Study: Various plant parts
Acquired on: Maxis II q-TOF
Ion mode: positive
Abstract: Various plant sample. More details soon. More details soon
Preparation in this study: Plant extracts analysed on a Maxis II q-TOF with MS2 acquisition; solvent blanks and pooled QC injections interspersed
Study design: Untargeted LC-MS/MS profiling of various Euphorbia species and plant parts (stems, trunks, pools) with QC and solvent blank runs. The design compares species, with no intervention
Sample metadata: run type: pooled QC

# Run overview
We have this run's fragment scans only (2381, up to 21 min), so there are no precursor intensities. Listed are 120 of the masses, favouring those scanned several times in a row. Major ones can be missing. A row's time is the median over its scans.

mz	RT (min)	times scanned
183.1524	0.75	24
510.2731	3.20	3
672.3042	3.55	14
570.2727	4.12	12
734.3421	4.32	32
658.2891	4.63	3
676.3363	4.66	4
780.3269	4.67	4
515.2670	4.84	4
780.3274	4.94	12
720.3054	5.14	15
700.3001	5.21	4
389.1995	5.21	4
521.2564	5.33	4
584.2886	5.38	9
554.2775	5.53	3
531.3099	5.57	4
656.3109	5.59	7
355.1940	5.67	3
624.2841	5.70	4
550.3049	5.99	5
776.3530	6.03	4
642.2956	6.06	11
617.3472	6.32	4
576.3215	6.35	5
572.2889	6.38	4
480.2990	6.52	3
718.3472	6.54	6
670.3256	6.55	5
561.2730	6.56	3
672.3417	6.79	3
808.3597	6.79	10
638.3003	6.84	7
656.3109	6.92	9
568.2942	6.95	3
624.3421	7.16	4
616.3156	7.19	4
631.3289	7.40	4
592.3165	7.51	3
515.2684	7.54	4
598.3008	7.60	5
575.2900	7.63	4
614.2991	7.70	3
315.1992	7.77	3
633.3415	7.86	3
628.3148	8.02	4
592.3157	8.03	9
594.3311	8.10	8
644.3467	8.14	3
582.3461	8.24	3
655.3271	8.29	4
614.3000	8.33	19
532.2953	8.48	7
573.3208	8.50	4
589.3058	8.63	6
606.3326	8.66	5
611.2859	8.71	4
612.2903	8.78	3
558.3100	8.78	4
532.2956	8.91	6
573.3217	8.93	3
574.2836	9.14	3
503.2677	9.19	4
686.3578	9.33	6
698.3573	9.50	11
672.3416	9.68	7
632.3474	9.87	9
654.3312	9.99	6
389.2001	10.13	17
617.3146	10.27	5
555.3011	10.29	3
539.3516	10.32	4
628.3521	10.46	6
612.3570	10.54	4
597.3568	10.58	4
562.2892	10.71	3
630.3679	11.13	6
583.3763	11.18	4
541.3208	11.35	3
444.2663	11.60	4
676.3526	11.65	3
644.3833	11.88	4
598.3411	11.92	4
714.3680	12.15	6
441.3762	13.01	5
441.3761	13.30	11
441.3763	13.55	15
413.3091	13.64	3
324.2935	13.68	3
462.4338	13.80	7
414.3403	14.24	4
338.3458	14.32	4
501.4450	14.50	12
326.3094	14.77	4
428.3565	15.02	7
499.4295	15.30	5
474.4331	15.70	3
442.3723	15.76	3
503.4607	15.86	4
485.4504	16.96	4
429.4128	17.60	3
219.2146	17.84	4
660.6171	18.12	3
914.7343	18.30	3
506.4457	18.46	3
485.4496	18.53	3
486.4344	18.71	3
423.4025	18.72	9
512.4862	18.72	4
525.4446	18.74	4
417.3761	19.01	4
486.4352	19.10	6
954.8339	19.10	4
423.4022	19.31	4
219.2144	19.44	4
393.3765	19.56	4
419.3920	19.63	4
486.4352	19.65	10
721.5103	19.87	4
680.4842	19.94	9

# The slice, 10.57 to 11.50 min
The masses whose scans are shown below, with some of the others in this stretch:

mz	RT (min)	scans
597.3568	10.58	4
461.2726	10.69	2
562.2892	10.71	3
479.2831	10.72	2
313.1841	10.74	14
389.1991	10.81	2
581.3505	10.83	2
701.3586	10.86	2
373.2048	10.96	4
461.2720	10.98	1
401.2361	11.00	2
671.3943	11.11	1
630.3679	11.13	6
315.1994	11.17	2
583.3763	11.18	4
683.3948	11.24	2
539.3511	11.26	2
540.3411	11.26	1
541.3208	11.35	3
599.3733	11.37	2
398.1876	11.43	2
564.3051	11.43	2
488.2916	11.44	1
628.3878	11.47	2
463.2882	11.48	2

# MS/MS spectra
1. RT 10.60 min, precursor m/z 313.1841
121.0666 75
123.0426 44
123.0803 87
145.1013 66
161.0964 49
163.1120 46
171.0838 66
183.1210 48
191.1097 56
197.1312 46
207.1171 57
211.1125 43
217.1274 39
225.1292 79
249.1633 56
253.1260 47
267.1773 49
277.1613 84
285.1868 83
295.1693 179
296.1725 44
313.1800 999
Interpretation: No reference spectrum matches. Tentative formulas, best first: C17H29O3S+ 0.40. Precursor loses CO to 285.1868, 2 H2O to 277.1613, CH2O2 to 267.1773.

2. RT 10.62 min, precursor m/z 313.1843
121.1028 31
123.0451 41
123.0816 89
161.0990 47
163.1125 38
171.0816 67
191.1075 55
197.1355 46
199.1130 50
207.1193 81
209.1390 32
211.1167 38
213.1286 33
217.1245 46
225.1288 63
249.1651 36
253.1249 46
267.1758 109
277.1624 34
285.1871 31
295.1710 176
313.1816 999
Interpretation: Composition C13H29O8+; not identified further. May be an in-source fragment.

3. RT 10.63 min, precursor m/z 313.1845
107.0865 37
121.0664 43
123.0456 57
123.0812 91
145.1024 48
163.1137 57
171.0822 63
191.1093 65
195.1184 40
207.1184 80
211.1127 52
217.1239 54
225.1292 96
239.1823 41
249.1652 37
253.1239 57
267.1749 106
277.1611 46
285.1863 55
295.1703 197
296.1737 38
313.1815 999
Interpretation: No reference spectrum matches. Tentative formulas, best first: C17H29O3S+ 0.69. Under C17H29O3S+: assigned ions: 295.1703 C17H27O2S+, 267.1749 C16H27OS+. Precursor loses 2 H2O to 277.1611, C2H2O3 to 239.1823.

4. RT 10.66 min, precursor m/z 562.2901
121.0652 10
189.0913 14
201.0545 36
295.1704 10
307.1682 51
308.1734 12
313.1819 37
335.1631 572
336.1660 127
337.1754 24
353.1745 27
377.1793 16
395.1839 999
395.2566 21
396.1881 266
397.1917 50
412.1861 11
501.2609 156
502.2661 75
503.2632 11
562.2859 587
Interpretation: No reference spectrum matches. Tentative formulas, best first: C30H45NO7P+ 0.11.

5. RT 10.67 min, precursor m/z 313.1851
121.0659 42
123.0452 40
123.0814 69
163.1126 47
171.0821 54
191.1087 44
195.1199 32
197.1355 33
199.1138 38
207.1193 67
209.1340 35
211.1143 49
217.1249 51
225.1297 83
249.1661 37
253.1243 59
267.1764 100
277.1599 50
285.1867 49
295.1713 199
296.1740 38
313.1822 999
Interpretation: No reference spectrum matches. Tentative formulas, best first: C17H29O3S+ 0.68. Precursor loses CH2O2 + H2O to 249.1661.

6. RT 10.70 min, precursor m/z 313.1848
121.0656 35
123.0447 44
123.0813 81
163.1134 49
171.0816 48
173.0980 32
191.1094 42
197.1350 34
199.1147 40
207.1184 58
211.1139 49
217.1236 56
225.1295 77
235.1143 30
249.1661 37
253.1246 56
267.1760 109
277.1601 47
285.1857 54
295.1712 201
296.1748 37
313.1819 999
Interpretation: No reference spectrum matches. Tentative formulas, best first: C17H29O3S+ 0.71. Precursor loses H2O to 295.1712, CH2O2 + H2O to 249.1661.

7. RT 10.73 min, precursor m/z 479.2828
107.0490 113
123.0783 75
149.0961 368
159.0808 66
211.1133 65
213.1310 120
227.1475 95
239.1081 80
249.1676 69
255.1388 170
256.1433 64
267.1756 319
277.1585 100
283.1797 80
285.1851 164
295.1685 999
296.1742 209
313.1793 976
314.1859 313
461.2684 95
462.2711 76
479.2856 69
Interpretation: Ion formula probably C30H39O5+. This scan alone may not settle the call. (p = 0.88)

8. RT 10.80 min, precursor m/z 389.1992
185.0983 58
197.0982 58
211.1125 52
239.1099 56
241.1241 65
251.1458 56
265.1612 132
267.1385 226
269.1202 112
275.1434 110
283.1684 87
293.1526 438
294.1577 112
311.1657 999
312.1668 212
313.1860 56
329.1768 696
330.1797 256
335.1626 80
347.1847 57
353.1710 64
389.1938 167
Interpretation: Assigned ions: 329.1768 C20H25O4+, 311.1657 C20H23O3+, 293.1526 C20H21O2+. C22H29O6+; most likely C22H28O6 as [M+H]+. No structure assigned. (p = 0.91)

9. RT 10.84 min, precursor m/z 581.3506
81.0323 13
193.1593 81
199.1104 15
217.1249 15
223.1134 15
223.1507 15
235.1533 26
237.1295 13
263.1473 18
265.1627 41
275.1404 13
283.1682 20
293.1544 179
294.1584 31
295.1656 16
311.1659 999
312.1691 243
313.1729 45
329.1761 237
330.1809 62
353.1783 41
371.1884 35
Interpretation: Assigned ions: 329.1761 C20H25O4+, 311.1659 C20H23O3+, 293.1544 C20H21O2+. Composition C35H49O7+; not identified further. (p = 0.98)

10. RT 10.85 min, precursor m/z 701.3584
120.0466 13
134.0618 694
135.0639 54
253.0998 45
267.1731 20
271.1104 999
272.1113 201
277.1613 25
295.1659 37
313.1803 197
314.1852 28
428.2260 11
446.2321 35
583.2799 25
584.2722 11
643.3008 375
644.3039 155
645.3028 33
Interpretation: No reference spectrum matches. Tentative formulas, best first: C42H48F3N2O4+ 0.84. If right, neutral C42H47F3N2O4, [M+H]+. Under C42H48F3N2O4+: peaks explained: 643.3008 C40H42F3O4+, 134.0618 C5H9FNO2+.

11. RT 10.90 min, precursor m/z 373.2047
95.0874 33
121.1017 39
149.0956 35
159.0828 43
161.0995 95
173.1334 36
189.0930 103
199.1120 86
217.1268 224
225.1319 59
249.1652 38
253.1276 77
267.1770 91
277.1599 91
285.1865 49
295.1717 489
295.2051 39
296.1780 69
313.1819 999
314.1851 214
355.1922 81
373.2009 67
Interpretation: Composition C22H29O5+; not identified further. This scan alone may not settle the call. (p = 0.95)

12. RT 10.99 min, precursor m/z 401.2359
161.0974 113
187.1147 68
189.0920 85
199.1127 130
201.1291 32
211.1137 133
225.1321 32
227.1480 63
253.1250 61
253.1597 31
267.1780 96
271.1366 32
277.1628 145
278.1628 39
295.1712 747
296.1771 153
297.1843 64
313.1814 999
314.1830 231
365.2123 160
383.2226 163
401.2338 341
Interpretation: Probably not a sample metabolite as such: calcium adduct ion, CaC18H39N3O2S+. (p = 0.55)

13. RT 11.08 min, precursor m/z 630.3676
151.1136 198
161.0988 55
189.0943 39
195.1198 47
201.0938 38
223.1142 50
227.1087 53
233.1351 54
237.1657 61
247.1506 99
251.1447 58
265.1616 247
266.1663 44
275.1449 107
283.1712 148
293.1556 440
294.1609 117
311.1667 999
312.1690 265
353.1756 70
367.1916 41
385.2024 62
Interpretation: Composition C35H52NO9+; not identified further. (p = 1.00) Likely class: Prenol lipids.

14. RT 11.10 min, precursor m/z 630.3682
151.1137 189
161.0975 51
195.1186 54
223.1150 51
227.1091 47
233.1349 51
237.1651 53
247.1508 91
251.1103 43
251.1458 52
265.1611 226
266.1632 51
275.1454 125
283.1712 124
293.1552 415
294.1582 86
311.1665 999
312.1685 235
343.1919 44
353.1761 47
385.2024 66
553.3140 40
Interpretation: Composition C35H52NO9+; not identified further. (p = 1.00)

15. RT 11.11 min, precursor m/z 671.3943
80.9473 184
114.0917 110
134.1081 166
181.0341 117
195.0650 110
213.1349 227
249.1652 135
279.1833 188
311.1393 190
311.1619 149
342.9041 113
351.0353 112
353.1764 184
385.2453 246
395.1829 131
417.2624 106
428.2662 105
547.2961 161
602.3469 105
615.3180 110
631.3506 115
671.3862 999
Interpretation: Ion formula probably C37H55N2O9+. Another ion of the same compound would help confirm this. (p = 0.67)

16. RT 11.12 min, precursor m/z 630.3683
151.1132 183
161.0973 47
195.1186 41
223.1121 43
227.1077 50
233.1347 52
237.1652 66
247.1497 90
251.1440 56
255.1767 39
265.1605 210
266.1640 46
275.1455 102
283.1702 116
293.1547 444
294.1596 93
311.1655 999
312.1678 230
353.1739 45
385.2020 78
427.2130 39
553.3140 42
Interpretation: C35H52NO9+; most likely C35H48O9 as [M+NH4]+. No structure assigned. (p = 0.99) Likely class: Prenol lipids.

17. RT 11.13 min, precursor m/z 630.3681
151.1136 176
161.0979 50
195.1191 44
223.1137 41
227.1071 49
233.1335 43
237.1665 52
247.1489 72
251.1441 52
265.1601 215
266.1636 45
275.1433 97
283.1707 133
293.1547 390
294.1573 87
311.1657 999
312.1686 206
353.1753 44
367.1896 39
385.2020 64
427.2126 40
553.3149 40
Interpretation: Fragment formulas: 385.2020 C23H29O5+, 293.1547 C20H21O2+, 283.1707 C19H23O2+, 275.1433 C20H19O+, 265.1601 C19H21O+, 247.1489 C19H19+. C35H52NO9+; most likely C35H48O9 as [M+NH4]+. No structure assigned. (p = 0.99) Likely class: Prenol lipids.

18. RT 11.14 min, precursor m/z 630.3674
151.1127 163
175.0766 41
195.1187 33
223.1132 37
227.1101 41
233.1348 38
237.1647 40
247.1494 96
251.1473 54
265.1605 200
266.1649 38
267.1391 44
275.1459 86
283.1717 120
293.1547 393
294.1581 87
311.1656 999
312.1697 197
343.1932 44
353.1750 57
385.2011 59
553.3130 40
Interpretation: C35H52NO9+; most likely C35H48O9 as [M+NH4]+. No structure assigned. (p = 0.99) Likely class: Prenol lipids.

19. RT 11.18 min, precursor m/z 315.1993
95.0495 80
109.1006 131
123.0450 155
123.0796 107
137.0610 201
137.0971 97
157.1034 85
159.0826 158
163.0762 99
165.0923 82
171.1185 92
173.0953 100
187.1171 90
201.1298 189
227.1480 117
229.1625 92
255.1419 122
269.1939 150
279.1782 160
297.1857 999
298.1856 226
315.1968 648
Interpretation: Peaks explained: 297.1857 C20H25O2+, 173.0953 C12H13O+, 137.0610 C8H9O2+, 123.0796 C8H11O+, 123.0450 C7H7O2+, 109.1006 C8H13+. Ion formula probably C20H27O3+. (p = 0.74)

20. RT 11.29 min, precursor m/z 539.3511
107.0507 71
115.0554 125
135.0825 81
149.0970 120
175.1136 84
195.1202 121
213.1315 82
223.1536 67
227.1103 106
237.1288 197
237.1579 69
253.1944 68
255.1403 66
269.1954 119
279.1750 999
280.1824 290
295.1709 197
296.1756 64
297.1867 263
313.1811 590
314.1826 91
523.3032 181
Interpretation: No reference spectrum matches. Tentative formulas, best first: C29H51N2O5S+ 0.15.

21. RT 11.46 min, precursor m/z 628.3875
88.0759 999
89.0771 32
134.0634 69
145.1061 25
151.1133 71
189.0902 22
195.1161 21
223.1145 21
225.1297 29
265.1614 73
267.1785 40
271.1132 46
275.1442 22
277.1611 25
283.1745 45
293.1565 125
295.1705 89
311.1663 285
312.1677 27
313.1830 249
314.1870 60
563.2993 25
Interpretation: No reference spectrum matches. No formula scored well. Fragments with one fitting formula: 151.1133 C10H15O+, 88.0759 C4H10NO+.

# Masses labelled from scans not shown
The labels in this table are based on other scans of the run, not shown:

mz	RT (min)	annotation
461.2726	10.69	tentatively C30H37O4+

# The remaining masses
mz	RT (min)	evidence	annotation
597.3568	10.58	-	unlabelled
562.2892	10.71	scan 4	unlabelled
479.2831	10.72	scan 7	tentatively C30H39O5+
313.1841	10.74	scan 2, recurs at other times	probably C13H29O8+ (perhaps background, or a peak's tail)
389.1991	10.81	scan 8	probably C22H28O6 [M+H]+
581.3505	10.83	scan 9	C35H49O7+
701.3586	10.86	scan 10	unlabelled
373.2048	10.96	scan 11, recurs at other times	probably C22H29O5+ (perhaps background, or a peak's tail)
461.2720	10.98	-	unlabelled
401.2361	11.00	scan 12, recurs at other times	probably a calcium adduct ion (perhaps background, or a peak's tail)
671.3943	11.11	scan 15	tentatively C37H55N2O9+
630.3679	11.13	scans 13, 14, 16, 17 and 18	probably C35H48O9 [M+NH4]+
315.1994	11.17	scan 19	tentatively C20H27O3+
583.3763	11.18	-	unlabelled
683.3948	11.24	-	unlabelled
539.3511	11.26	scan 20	unlabelled
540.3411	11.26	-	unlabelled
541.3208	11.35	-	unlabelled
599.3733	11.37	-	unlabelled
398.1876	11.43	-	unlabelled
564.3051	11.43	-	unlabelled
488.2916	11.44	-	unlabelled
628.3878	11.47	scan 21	unlabelled
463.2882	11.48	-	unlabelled